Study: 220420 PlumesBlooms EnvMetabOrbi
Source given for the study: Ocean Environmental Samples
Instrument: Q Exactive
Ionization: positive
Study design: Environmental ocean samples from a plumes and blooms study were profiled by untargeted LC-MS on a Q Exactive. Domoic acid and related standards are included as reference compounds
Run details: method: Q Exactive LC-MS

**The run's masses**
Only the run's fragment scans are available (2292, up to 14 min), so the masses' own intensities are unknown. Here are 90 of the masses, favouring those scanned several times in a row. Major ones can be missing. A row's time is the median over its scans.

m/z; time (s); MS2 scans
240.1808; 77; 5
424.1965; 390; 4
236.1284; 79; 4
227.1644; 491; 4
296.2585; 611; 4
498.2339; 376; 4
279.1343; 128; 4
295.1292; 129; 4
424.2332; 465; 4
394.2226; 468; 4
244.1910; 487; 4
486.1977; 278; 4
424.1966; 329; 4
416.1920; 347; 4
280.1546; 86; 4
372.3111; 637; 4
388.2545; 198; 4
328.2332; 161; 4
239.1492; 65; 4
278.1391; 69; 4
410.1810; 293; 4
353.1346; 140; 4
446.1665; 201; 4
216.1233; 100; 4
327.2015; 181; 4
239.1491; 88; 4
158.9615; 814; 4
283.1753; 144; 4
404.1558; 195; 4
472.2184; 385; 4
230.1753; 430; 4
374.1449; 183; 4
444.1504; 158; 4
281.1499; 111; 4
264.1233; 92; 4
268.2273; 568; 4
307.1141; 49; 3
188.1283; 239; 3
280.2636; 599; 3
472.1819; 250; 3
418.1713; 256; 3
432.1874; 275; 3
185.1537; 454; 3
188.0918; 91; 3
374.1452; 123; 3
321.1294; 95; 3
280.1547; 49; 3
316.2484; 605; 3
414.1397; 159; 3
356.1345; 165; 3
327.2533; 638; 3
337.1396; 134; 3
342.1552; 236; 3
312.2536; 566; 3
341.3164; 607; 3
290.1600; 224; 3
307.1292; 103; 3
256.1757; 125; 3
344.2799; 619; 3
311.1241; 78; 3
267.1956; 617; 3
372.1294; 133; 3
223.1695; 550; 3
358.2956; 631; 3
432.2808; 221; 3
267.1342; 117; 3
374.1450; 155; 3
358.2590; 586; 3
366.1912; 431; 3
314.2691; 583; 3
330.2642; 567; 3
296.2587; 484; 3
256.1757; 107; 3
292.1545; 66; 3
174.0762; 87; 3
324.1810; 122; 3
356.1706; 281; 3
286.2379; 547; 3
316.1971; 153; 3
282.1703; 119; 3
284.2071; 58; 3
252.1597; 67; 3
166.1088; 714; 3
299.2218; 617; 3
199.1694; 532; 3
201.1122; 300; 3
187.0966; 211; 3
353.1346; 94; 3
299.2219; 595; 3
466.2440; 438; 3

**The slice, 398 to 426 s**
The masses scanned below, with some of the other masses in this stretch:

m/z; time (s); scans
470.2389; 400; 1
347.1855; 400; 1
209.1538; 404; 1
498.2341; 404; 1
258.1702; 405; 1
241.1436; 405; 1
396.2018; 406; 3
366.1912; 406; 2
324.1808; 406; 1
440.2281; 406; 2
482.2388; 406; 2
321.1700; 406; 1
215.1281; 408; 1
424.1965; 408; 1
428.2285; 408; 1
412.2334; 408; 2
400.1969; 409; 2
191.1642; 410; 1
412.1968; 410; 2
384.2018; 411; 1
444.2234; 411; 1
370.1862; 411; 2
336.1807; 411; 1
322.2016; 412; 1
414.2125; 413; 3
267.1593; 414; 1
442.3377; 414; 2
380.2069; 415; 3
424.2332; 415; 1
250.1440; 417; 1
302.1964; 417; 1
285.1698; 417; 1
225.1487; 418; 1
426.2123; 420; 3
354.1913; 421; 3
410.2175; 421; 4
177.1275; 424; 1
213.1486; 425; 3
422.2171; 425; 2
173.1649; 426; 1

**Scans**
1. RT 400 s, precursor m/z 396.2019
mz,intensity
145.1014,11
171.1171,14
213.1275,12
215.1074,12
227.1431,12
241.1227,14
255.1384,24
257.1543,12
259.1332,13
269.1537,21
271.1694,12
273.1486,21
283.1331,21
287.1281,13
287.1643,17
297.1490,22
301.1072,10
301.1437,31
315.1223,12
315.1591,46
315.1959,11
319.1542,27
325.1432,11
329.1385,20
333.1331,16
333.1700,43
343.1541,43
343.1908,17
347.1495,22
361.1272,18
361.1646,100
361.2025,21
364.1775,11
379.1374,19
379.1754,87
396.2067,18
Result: Ion C20H30NO7+, likely [M+NH4]+ of C20H26O7; structure open.
Peak assignments:
- 145.1014 C11H13+
- 171.1171 C13H15+
- 213.1275 C15H17O+
- 215.1074 C14H15O2+
- 227.1431 C16H19O+
- 255.1384 C17H19O2+
- 257.1543 C17H21O2+
- 259.1332 C16H19O3+
- 269.1537 C18H21O2+
- 271.1694 C18H23O2+
- 273.1486 C17H21O3+
- 283.1331 C18H19O3+
- 287.1281 C17H19O4+
- 287.1643 C18H23O3+
- 297.1490 C19H21O3+
- 301.1072 C17H17O5+
- 301.1437 C18H21O4+
- 315.1223 C18H19O5+
- 315.1591 C19H23O4+
- 319.1542 C18H23O5+ (C2H7NO2 lost)
- 325.1432 C20H21O4+
- 329.1385 C19H21O5+
- 333.1331 C18H21O6+
- 333.1700 C19H25O5+ (CH5NO2 lost)
- 343.1541 C20H23O5+ (2 H2O + NH3 lost)
- 347.1495 C19H23O6+
- 361.1646 C20H25O6+ (H2O + NH3 lost)
- 379.1754 C20H27O7+ (NH3 lost)
- 396.2067 precursor

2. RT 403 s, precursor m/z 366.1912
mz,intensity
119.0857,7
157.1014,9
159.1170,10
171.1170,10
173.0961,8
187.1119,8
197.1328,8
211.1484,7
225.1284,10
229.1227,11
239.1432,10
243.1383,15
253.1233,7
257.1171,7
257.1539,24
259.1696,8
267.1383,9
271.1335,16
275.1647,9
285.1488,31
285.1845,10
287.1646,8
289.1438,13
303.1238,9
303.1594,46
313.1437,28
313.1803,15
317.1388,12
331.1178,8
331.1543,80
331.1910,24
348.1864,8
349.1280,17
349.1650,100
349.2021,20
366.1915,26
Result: Ion C19H28NO6+, likely [M+NH4]+ of C19H24O6; structure open.
Peak assignments:
- 119.0857 C9H11+
- 157.1014 C12H13+
- 159.1170 C12H15+
- 171.1170 C13H15+
- 173.0961 C12H13O+
- 187.1119 C13H15O+
- 197.1328 C15H17+
- 211.1484 C16H19+
- 225.1284 C16H17O+
- 229.1227 C15H17O2+
- 239.1432 C17H19O+
- 243.1383 C16H19O2+
- 253.1233 C17H17O2+
- 257.1171 C16H17O3+
- 257.1539 C17H21O2+
- 259.1696 C17H23O2+
- 267.1383 C18H19O2+
- 271.1335 C17H19O3+
- 275.1647 C17H23O3+ (C2H5NO3 lost)
- 285.1488 C18H21O3+
- 287.1646 C18H23O3+ (CH5NO3 lost)
- 289.1438 C17H21O4+ (C2H7NO2 lost)
- 303.1238 C17H19O5+
- 303.1594 C18H23O4+ (CH5NO2 lost)
- 313.1437 C19H21O4+ (2 H2O + NH3 lost)
- 317.1388 C18H21O5+
- 331.1543 C19H23O5+ (H2O + NH3 lost)
- 349.1650 C19H25O6+ (NH3 lost)
- 366.1915 precursor

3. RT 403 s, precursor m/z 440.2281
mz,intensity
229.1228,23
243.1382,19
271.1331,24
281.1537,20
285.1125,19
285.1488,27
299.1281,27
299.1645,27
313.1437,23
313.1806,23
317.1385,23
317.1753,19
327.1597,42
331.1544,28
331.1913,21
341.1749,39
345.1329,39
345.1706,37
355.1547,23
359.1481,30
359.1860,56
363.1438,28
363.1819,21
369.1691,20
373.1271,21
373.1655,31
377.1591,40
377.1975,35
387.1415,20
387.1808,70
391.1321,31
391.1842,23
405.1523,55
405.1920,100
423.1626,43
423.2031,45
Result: Ion C22H34NO8+, likely [M+NH4]+ of C22H30O8; structure open.
Peak assignments:
- 229.1228 C15H17O2+
- 243.1382 C16H19O2+
- 281.1537 C19H21O2+
- 299.1645 C19H23O3+
- 313.1437 C19H21O4+
- 313.1806 C20H25O3+
- 317.1753 C19H25O4+
- 327.1597 C20H23O4+
- 331.1544 C19H23O5+
- 331.1913 C20H27O4+
- 341.1749 C21H25O4+
- 345.1329 C19H21O6+
- 345.1706 C20H25O5+
- 355.1547 C21H23O5+
- 359.1860 C21H27O5+
- 363.1438 C19H23O7+
- 369.1691 C22H25O5+
- 373.1655 C21H25O6+
- 377.1591 C20H25O7+
- 387.1808 C22H27O6+ (2 H2O + NH3 lost)
- 405.1920 C22H29O7+ (H2O + NH3 lost)
- 423.2031 C22H31O8+ (NH3 lost)

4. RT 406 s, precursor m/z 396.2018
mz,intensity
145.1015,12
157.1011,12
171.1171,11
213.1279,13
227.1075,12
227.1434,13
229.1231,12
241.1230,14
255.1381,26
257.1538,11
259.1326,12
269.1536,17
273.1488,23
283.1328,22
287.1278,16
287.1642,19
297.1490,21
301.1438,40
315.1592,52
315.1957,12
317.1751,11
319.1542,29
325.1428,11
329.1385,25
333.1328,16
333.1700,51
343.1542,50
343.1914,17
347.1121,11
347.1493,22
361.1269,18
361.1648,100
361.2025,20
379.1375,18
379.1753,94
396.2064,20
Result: Ion C20H30NO7+, likely [M+NH4]+ of C20H26O7; structure open.
Peak assignments:
- 145.1015 C11H13+
- 157.1011 C12H13+
- 171.1171 C13H15+
- 213.1279 C15H17O+
- 227.1434 C16H19O+
- 229.1231 C15H17O2+
- 255.1381 C17H19O2+
- 257.1538 C17H21O2+
- 259.1326 C16H19O3+
- 269.1536 C18H21O2+
- 273.1488 C17H21O3+
- 283.1328 C18H19O3+
- 287.1278 C17H19O4+
- 287.1642 C18H23O3+
- 297.1490 C19H21O3+
- 301.1438 C18H21O4+
- 315.1592 C19H23O4+
- 317.1751 C19H25O4+ (CH5NO3 lost)
- 319.1542 C18H23O5+ (C2H7NO2 lost)
- 329.1385 C19H21O5+
- 333.1328 C18H21O6+
- 333.1700 C19H25O5+ (CH5NO2 lost)
- 343.1542 C20H23O5+ (2 H2O + NH3 lost)
- 347.1493 C19H23O6+
- 361.1648 C20H25O6+ (H2O + NH3 lost)
- 379.1753 C20H27O7+ (NH3 lost)
- 396.2064 precursor

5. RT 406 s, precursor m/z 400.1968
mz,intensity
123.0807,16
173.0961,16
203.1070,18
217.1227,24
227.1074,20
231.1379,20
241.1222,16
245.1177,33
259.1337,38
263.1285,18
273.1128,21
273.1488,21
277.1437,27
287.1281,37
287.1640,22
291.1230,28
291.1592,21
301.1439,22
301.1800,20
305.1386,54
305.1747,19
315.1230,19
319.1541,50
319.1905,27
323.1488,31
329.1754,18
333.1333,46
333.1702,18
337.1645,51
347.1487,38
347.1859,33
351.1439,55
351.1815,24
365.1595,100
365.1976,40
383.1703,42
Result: Ion C19H30NO8+, likely [M+NH4]+ of C19H26O8; structure open.
Peak assignments:
- 123.0807 C8H11O+
- 173.0961 C12H13O+
- 203.1070 C13H15O2+
- 217.1227 C14H17O2+
- 231.1379 C15H19O2+
- 241.1222 C16H17O2+
- 259.1337 C16H19O3+
- 263.1285 C15H19O4+
- 273.1128 C16H17O4+
- 273.1488 C17H21O3+
- 277.1437 C16H21O4+
- 287.1281 C17H19O4+
- 287.1640 C18H23O3+
- 291.1230 C16H19O5+
- 291.1592 C17H23O4+
- 301.1439 C18H21O4+
- 305.1386 C17H21O5+
- 305.1747 C18H25O4+ (CH5NO4 lost)
- 315.1230 C18H19O5+
- 319.1541 C18H23O5+
- 323.1488 C17H23O6+ (C2H7NO2 lost)
- 333.1333 C18H21O6+
- 337.1645 C18H25O6+ (CH5NO2 lost)
- 347.1487 C19H23O6+ (2 H2O + NH3 lost)
- 351.1439 C18H23O7+
- 365.1595 C19H25O7+ (H2O + NH3 lost)
- 383.1703 C19H27O8+ (NH3 lost)

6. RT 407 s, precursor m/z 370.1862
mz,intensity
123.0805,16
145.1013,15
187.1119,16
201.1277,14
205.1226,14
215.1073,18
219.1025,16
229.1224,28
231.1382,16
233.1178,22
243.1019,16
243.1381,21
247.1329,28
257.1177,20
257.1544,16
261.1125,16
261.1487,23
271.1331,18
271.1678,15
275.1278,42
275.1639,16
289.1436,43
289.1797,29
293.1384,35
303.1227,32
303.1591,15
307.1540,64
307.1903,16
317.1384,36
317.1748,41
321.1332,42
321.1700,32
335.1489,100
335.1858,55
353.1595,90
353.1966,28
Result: Ion C18H28NO7+, likely [M+NH4]+ of C18H24O7; structure open.
Peak assignments:
- 123.0805 C8H11O+
- 145.1013 C11H13+
- 187.1119 C13H15O+
- 201.1277 C14H17O+
- 205.1226 C13H17O2+
- 219.1025 C13H15O3+
- 229.1224 C15H17O2+
- 231.1382 C15H19O2+
- 233.1178 C14H17O3+
- 243.1019 C15H15O3+
- 243.1381 C16H19O2+
- 247.1329 C15H19O3+
- 257.1177 C16H17O3+
- 257.1544 C17H21O2+
- 261.1125 C15H17O4+
- 261.1487 C16H21O3+
- 271.1331 C17H19O3+
- 275.1278 C16H19O4+
- 275.1639 C17H23O3+ (CH5NO4 lost)
- 289.1436 C17H21O4+
- 293.1384 C16H21O5+ (C2H7NO2 lost)
- 303.1227 C17H19O5+
- 307.1540 C17H23O5+ (CH5NO2 lost)
- 317.1384 C18H21O5+ (2 H2O + NH3 lost)
- 321.1332 C17H21O6+
- 335.1489 C18H23O6+ (H2O + NH3 lost)
- 353.1595 C18H25O7+ (NH3 lost)

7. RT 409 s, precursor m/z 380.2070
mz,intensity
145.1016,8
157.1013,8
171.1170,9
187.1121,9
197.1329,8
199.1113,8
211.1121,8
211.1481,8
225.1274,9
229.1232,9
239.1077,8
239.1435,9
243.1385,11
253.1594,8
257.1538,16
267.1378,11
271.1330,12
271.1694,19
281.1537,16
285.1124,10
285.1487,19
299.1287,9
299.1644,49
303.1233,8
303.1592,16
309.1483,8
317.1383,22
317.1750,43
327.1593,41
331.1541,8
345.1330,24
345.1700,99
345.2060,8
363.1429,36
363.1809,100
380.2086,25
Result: Ion C20H30NO6+, likely [M+NH4]+ of C20H26O6; structure open.
Peak assignments:
- 145.1016 C11H13+
- 157.1013 C12H13+
- 171.1170 C13H15+
- 187.1121 C13H15O+
- 197.1329 C15H17+
- 199.1113 C14H15O+
- 211.1481 C16H19+
- 229.1232 C15H17O2+
- 239.1435 C17H19O+
- 243.1385 C16H19O2+
- 253.1594 C18H21O+
- 257.1538 C17H21O2+
- 267.1378 C18H19O2+
- 271.1330 C17H19O3+
- 271.1694 C18H23O2+
- 281.1537 C19H21O2+
- 285.1124 C17H17O4+
- 285.1487 C18H21O3+
- 299.1287 C18H19O4+
- 299.1644 C19H23O3+
- 303.1233 C17H19O5+
- 303.1592 C18H23O4+ (C2H7NO2 lost)
- 309.1483 C20H21O3+
- 317.1383 C18H21O5+
- 317.1750 C19H25O4+ (CH5NO2 lost)
- 327.1593 C20H23O4+ (2 H2O + NH3 lost)
- 331.1541 C19H23O5+
- 345.1700 C20H25O5+ (H2O + NH3 lost)
- 363.1809 C20H27O6+ (NH3 lost)
- 380.2086 precursor

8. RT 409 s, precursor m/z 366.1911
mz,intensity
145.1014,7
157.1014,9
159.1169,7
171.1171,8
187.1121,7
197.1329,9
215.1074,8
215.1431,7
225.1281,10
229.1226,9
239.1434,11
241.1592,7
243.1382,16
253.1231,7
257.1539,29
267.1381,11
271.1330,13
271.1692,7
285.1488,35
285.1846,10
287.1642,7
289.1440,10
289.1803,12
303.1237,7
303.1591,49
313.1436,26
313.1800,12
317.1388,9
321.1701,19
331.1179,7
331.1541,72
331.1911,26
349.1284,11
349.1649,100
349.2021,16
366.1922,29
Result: Ion C19H28NO6+, likely [M+NH4]+ of C19H24O6; structure open.
Peak assignments:
- 145.1014 C11H13+
- 157.1014 C12H13+
- 159.1169 C12H15+
- 171.1171 C13H15+
- 187.1121 C13H15O+
- 197.1329 C15H17+
- 215.1074 C14H15O2+
- 215.1431 C15H19O+
- 225.1281 C16H17O+
- 229.1226 C15H17O2+
- 239.1434 C17H19O+
- 241.1592 C17H21O+
- 243.1382 C16H19O2+
- 253.1231 C17H17O2+
- 257.1539 C17H21O2+
- 267.1381 C18H19O2+
- 271.1330 C17H19O3+
- 271.1692 C18H23O2+ (CH5NO4 lost)
- 285.1488 C18H21O3+
- 287.1642 C18H23O3+ (CH5NO3 lost)
- 289.1440 C17H21O4+ (C2H7NO2 lost)
- 289.1803 C18H25O3+ (CH3NO3 lost)
- 303.1237 C17H19O5+
- 303.1591 C18H23O4+ (CH5NO2 lost)
- 313.1436 C19H21O4+ (2 H2O + NH3 lost)
- 317.1388 C18H21O5+
- 321.1701 C18H25O5+ (CH3NO lost)
- 331.1541 C19H23O5+ (H2O + NH3 lost)
- 349.1649 C19H25O6+ (NH3 lost)
- 366.1922 precursor

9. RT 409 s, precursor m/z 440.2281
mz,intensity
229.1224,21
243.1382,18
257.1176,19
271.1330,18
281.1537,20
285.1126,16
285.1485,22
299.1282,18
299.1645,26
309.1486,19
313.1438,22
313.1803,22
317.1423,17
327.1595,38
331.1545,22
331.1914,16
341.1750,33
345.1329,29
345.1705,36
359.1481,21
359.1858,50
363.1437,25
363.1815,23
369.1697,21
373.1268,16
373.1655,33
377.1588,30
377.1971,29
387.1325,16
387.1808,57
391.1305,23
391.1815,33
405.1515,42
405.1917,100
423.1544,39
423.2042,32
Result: Ion C22H34NO8+, likely [M+NH4]+ of C22H30O8; structure open.
Peak assignments:
- 229.1224 C15H17O2+
- 243.1382 C16H19O2+
- 281.1537 C19H21O2+
- 299.1645 C19H23O3+
- 309.1486 C20H21O3+
- 313.1438 C19H21O4+
- 313.1803 C20H25O3+
- 327.1595 C20H23O4+
- 331.1545 C19H23O5+
- 331.1914 C20H27O4+
- 341.1750 C21H25O4+
- 345.1329 C19H21O6+
- 345.1705 C20H25O5+
- 359.1858 C21H27O5+
- 363.1437 C19H23O7+
- 363.1815 C20H27O6+ (C2H7NO2 lost)
- 369.1697 C22H25O5+
- 373.1655 C21H25O6+
- 377.1971 C21H29O6+ (CH5NO2 lost)
- 387.1808 C22H27O6+ (2 H2O + NH3 lost)
- 405.1917 C22H29O7+ (H2O + NH3 lost)

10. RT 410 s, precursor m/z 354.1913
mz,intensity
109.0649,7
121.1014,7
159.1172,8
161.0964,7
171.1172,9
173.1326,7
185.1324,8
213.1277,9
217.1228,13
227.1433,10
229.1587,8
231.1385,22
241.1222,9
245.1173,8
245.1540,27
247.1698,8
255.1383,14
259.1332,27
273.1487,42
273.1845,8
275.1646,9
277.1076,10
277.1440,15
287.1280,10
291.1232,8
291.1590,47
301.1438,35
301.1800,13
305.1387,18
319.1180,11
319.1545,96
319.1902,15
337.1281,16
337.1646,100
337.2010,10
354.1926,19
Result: Ion C18H28NO6+, likely [M+NH4]+ of C18H24O6; structure open.
Peak assignments:
- 109.0649 C7H9O+
- 121.1014 C9H13+
- 159.1172 C12H15+
- 161.0964 C11H13O+
- 171.1172 C13H15+
- 173.1326 C13H17+
- 185.1324 C14H17+
- 213.1277 C15H17O+
- 217.1228 C14H17O2+
- 227.1433 C16H19O+
- 229.1587 C16H21O+
- 231.1385 C15H19O2+
- 241.1222 C16H17O2+
- 245.1173 C15H17O3+
- 245.1540 C16H21O2+
- 247.1698 C16H23O2+
- 255.1383 C17H19O2+
- 259.1332 C16H19O3+
- 273.1487 C17H21O3+
- 275.1646 C17H23O3+ (CH5NO3 lost)
- 277.1076 C15H17O5+
- 277.1440 C16H21O4+ (C2H7NO2 lost)
- 287.1280 C17H19O4+
- 291.1232 C16H19O5+
- 291.1590 C17H23O4+ (CH5NO2 lost)
- 301.1438 C18H21O4+ (2 H2O + NH3 lost)
- 305.1387 C17H21O5+
- 319.1545 C18H23O5+ (H2O + NH3 lost)
- 337.1646 C18H25O6+ (NH3 lost)
- 354.1926 precursor

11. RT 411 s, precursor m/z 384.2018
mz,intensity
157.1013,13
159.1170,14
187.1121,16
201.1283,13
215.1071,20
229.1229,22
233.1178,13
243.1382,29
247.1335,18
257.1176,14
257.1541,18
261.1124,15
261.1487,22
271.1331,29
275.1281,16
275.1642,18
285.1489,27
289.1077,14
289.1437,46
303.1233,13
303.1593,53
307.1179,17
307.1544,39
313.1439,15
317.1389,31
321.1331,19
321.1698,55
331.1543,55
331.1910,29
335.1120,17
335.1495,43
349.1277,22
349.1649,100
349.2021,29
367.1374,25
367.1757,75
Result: Ion C19H30NO7+, likely [M+NH4]+ of C19H26O7; structure open.
Peak assignments:
- 157.1013 C12H13+
- 159.1170 C12H15+
- 187.1121 C13H15O+
- 201.1283 C14H17O+
- 233.1178 C14H17O3+
- 243.1382 C16H19O2+
- 247.1335 C15H19O3+
- 257.1176 C16H17O3+
- 257.1541 C17H21O2+
- 261.1487 C16H21O3+
- 271.1331 C17H19O3+
- 275.1281 C16H19O4+
- 275.1642 C17H23O3+
- 285.1489 C18H21O3+
- 289.1077 C16H17O5+
- 289.1437 C17H21O4+
- 303.1233 C17H19O5+
- 303.1593 C18H23O4+
- 307.1179 C16H19O6+
- 307.1544 C17H23O5+ (C2H7NO2 lost)
- 313.1439 C19H21O4+
- 317.1389 C18H21O5+
- 321.1331 C17H21O6+
- 321.1698 C18H25O5+ (CH5NO2 lost)
- 331.1543 C19H23O5+ (2 H2O + NH3 lost)
- 335.1495 C18H23O6+
- 349.1649 C19H25O6+ (H2O + NH3 lost)
- 367.1757 C19H27O7+ (NH3 lost)

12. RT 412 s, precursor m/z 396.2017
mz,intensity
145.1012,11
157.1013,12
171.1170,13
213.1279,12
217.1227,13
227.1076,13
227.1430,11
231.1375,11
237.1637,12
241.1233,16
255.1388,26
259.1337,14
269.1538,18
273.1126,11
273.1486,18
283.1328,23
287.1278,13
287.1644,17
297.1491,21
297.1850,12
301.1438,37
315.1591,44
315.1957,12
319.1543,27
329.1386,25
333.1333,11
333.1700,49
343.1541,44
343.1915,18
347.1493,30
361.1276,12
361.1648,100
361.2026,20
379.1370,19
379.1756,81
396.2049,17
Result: Ion C20H30NO7+, likely [M+NH4]+ of C20H26O7; structure open.
Peak assignments:
- 145.1012 C11H13+
- 157.1013 C12H13+
- 171.1170 C13H15+
- 213.1279 C15H17O+
- 217.1227 C14H17O2+
- 227.1430 C16H19O+
- 231.1375 C15H19O2+
- 237.1637 C18H21+
- 255.1388 C17H19O2+
- 259.1337 C16H19O3+
- 269.1538 C18H21O2+
- 273.1486 C17H21O3+
- 283.1328 C18H19O3+
- 287.1278 C17H19O4+
- 287.1644 C18H23O3+
- 297.1491 C19H21O3+
- 301.1438 C18H21O4+
- 315.1591 C19H23O4+
- 319.1543 C18H23O5+ (C2H7NO2 lost)
- 329.1386 C19H21O5+
- 333.1333 C18H21O6+
- 333.1700 C19H25O5+ (CH5NO2 lost)
- 343.1541 C20H23O5+ (2 H2O + NH3 lost)
- 347.1493 C19H23O6+
- 361.1648 C20H25O6+ (H2O + NH3 lost)
- 379.1756 C20H27O7+ (NH3 lost)
- 396.2049 precursor

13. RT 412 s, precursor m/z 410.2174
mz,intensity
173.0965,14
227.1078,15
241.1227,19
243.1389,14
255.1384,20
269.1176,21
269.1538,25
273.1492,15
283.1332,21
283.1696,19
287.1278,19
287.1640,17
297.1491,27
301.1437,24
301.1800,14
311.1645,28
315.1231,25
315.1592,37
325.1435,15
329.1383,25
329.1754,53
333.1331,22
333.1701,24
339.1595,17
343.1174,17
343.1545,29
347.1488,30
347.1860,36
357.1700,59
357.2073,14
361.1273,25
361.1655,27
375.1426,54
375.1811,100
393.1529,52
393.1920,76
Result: Ion C21H32NO7+, likely [M+NH4]+ of C21H28O7; structure open.
Peak assignments:
- 173.0965 C12H13O+
- 243.1389 C16H19O2+
- 269.1538 C18H21O2+
- 273.1492 C17H21O3+
- 283.1332 C18H19O3+
- 283.1696 C19H23O2+
- 287.1640 C18H23O3+
- 297.1491 C19H21O3+
- 301.1437 C18H21O4+
- 301.1800 C19H25O3+
- 311.1645 C20H23O3+
- 315.1231 C18H19O5+
- 315.1592 C19H23O4+
- 325.1435 C20H21O4+
- 329.1383 C19H21O5+
- 329.1754 C20H25O4+
- 333.1331 C18H21O6+
- 333.1701 C19H25O5+ (C2H7NO2 lost)
- 339.1595 C21H23O4+
- 343.1545 C20H23O5+
- 347.1488 C19H23O6+
- 347.1860 C20H27O5+ (CH5NO2 lost)
- 357.1700 C21H25O5+ (2 H2O + NH3 lost)
- 361.1655 C20H25O6+
- 375.1811 C21H27O6+ (H2O + NH3 lost)
- 393.1920 C21H29O7+ (NH3 lost)

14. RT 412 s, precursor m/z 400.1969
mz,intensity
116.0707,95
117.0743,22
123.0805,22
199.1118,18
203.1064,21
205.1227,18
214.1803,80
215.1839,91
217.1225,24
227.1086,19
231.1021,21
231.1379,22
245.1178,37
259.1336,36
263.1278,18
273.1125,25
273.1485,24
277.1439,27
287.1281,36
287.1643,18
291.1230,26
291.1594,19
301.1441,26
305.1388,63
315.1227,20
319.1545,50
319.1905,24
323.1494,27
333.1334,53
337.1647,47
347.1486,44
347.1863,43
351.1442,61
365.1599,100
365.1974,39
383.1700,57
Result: The ion is C19H30NO8+.
Peak assignments:
- 123.0805 C8H11O+
- 199.1118 C14H15O+
- 203.1064 C13H15O2+
- 205.1227 C13H17O2+
- 214.1803 C12H24NO2+
- 217.1225 C14H17O2+
- 231.1379 C15H19O2+
- 259.1336 C16H19O3+
- 263.1278 C15H19O4+
- 273.1125 C16H17O4+
- 273.1485 C17H21O3+
- 277.1439 C16H21O4+
- 287.1281 C17H19O4+
- 287.1643 C18H23O3+
- 291.1230 C16H19O5+
- 291.1594 C17H23O4+
- 301.1441 C18H21O4+
- 305.1388 C17H21O5+
- 315.1227 C18H19O5+
- 319.1545 C18H23O5+
- 323.1494 C17H23O6+ (C2H7NO2 lost)
- 333.1334 C18H21O6+
- 337.1647 C18H25O6+ (CH5NO2 lost)
- 347.1486 C19H23O6+ (2 H2O + NH3 lost)
- 351.1442 C18H23O7+
- 365.1599 C19H25O7+ (H2O + NH3 lost)
- 383.1700 C19H27O8+ (NH3 lost)

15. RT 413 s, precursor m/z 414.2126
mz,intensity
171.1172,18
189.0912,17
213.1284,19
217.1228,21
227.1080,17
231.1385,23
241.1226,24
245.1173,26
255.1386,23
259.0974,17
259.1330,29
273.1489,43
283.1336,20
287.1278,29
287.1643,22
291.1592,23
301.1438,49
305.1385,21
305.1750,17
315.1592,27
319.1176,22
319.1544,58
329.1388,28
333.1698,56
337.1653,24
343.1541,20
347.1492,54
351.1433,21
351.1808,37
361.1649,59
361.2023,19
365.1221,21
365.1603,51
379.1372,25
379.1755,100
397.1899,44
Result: Ion C20H32NO8+, likely [M+NH4]+ of C20H28O8; structure open.
Peak assignments:
- 171.1172 C13H15+
- 189.0912 C12H13O2+
- 213.1284 C15H17O+
- 217.1228 C14H17O2+
- 227.1080 C15H15O2+
- 231.1385 C15H19O2+
- 255.1386 C17H19O2+
- 273.1489 C17H21O3+
- 283.1336 C18H19O3+
- 287.1278 C17H19O4+
- 287.1643 C18H23O3+
- 291.1592 C17H23O4+
- 301.1438 C18H21O4+
- 305.1385 C17H21O5+
- 305.1750 C18H25O4+
- 315.1592 C19H23O4+
- 319.1176 C17H19O6+
- 319.1544 C18H23O5+
- 329.1388 C19H21O5+
- 333.1698 C19H25O5+
- 337.1653 C18H25O6+ (C2H7NO2 lost)
- 343.1541 C20H23O5+
- 347.1492 C19H23O6+
- 351.1433 C18H23O7+
- 351.1808 C19H27O6+ (CH5NO2 lost)
- 361.1649 C20H25O6+ (2 H2O + NH3 lost)
- 365.1603 C19H25O7+
- 379.1755 C20H27O7+ (H2O + NH3 lost)

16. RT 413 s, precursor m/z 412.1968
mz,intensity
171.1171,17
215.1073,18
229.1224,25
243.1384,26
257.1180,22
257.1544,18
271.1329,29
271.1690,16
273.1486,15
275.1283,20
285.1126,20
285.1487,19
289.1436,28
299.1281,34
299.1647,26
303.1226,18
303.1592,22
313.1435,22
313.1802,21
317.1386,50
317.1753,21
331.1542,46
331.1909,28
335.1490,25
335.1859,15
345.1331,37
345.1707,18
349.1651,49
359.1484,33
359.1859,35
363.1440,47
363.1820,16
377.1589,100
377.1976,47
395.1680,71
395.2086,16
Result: Ion C20H30NO8+, likely [M+NH4]+ of C20H26O8; structure open.
Peak assignments:
- 171.1171 C13H15+
- 215.1073 C14H15O2+
- 229.1224 C15H17O2+
- 243.1384 C16H19O2+
- 257.1544 C17H21O2+
- 271.1329 C17H19O3+
- 271.1690 C18H23O2+
- 273.1486 C17H21O3+
- 275.1283 C16H19O4+
- 285.1126 C17H17O4+
- 285.1487 C18H21O3+
- 289.1436 C17H21O4+
- 299.1281 C18H19O4+
- 299.1647 C19H23O3+
- 303.1226 C17H19O5+
- 303.1592 C18H23O4+
- 313.1435 C19H21O4+
- 317.1386 C18H21O5+
- 317.1753 C19H25O4+ (CH5NO4 lost)
- 331.1542 C19H23O5+
- 335.1490 C18H23O6+ (C2H7NO2 lost)
- 335.1859 C19H27O5+ (CH3NO3 lost)
- 345.1331 C19H21O6+
- 349.1651 C19H25O6+ (CH5NO2 lost)
- 359.1484 C20H23O6+ (2 H2O + NH3 lost)
- 363.1440 C19H23O7+
- 377.1589 C20H25O7+ (H2O + NH3 lost)

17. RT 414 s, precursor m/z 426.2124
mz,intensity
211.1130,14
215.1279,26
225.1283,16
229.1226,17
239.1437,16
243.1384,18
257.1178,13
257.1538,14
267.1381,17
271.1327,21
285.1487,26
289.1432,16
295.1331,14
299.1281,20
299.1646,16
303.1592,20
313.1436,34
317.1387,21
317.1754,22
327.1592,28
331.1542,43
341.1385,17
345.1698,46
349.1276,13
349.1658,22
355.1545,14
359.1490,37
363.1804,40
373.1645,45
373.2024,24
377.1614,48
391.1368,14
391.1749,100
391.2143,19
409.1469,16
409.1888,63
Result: Ion C21H32NO8+, likely [M+NH4]+ of C21H28O8; structure open.
Peak assignments:
- 211.1130 C15H15O+
- 215.1279 C11H19O4+
- 225.1283 C16H17O+
- 229.1226 C15H17O2+
- 243.1384 C16H19O2+
- 257.1538 C17H21O2+
- 267.1381 C18H19O2+
- 285.1487 C18H21O3+
- 289.1432 C17H21O4+
- 295.1331 C19H19O3+
- 299.1281 C18H19O4+
- 299.1646 C19H23O3+
- 303.1592 C18H23O4+
- 313.1436 C19H21O4+
- 317.1387 C18H21O5+
- 317.1754 C19H25O4+
- 327.1592 C20H23O4+
- 331.1542 C19H23O5+
- 341.1385 C20H21O5+
- 345.1698 C20H25O5+
- 349.1658 C19H25O6+ (C2H7NO2 lost)
- 355.1545 C21H23O5+
- 359.1490 C20H23O6+
- 363.1804 C20H27O6+ (CH5NO2 lost)
- 373.1645 C21H25O6+ (2 H2O + NH3 lost)
- 391.1749 C21H27O7+ (H2O + NH3 lost)

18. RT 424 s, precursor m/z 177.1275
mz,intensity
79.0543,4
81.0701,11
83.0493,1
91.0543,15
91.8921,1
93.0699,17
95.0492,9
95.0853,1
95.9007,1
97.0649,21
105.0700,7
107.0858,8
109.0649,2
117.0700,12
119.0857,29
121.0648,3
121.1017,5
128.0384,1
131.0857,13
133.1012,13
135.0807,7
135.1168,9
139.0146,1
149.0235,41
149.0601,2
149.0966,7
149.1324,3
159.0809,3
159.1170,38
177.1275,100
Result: The ion is C12H17O+.
Peak assignments:
- 79.0543 C6H7+ (C6H10O lost)
- 81.0701 C6H9+ (C6H8O lost)
- 91.0543 C7H7+ (C5H10O lost)
- 93.0699 C7H9+ (C5H8O lost)
- 95.0492 C6H7O+ (C6H10 lost)
- 97.0649 C6H9O+ (C6H8 lost)
- 105.0700 C8H9+ (C4H8O lost)
- 107.0858 C8H11+ (C4H6O lost)
- 109.0649 C7H9O+ (C5H8 lost)
- 117.0700 C9H9+ (C3H8O lost)
- 119.0857 C9H11+ (C3H6O lost)
- 121.0648 C8H9O+ (C4H8 lost)
- 121.1017 C9H13+ (C3H4O lost)
- 131.0857 C10H11+ (C2H6O lost)
- 133.1012 C10H13+ (C2H4O lost)
- 135.0807 C9H11O+ (C3H6 lost)
- 135.1168 C10H15+ (C2H2O lost)
- 149.0966 C10H13O+ (C2H4 lost)
- 149.1324 C11H17+ (CO lost)
- 159.1170 C12H15+ (H2O lost)
- 177.1275 precursor

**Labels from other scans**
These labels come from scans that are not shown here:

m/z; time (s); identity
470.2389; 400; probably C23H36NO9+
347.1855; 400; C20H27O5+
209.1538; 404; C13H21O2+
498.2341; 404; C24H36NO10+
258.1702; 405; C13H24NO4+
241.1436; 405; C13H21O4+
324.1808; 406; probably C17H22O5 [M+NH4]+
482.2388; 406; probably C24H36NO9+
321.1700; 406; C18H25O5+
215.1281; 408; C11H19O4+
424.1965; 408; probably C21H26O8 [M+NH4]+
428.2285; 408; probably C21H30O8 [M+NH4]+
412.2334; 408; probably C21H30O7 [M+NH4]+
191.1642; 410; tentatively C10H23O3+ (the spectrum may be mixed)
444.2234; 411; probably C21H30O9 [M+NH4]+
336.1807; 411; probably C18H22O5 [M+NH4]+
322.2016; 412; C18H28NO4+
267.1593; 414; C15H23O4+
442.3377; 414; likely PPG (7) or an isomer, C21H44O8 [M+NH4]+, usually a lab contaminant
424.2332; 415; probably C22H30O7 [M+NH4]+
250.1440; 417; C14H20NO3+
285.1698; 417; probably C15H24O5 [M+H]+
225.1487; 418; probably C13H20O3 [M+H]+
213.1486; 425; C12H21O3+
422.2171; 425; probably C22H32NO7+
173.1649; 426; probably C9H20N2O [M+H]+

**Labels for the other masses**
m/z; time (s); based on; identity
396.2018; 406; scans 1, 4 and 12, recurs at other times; probably C20H26O7 [M+NH4]+ (perhaps background, or a peak's tail)
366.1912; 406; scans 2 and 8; probably C19H24O6 [M+NH4]+
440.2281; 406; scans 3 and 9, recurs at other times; probably C22H30O8 [M+NH4]+ (perhaps background, or a peak's tail)
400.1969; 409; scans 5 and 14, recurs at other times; probably C19H26O8 [M+NH4]+ (perhaps background, or a peak's tail)
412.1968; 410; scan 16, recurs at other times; probably C20H26O8 [M+NH4]+ (perhaps background, or a peak's tail)
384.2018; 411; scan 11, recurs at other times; probably C19H26O7 [M+NH4]+ (perhaps background, or a peak's tail)
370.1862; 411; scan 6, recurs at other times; probably C18H24O7 [M+NH4]+ (perhaps background, or a peak's tail)
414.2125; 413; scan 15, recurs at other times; probably C20H28O8 [M+NH4]+ (perhaps background, or a peak's tail)
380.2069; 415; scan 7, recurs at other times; probably C20H26O6 [M+NH4]+ (perhaps background, or a peak's tail)
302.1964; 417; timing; probably [M+NH4]+ of the molecule that gives 285.1698 (C15H24O5)
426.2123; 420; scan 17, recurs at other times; probably C21H28O8 [M+NH4]+ (perhaps background, or a peak's tail)
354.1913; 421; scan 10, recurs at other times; probably C18H24O6 [M+NH4]+ (perhaps background, or a peak's tail)
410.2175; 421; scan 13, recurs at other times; probably C21H28O7 [M+NH4]+ (perhaps background, or a peak's tail)
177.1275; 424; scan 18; C12H17O+

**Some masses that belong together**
- At 417 s, 2 masses probably come from one molecule, C15H24O5: 285.1698 [M+H]+ and 302.1964 [M+NH4]+.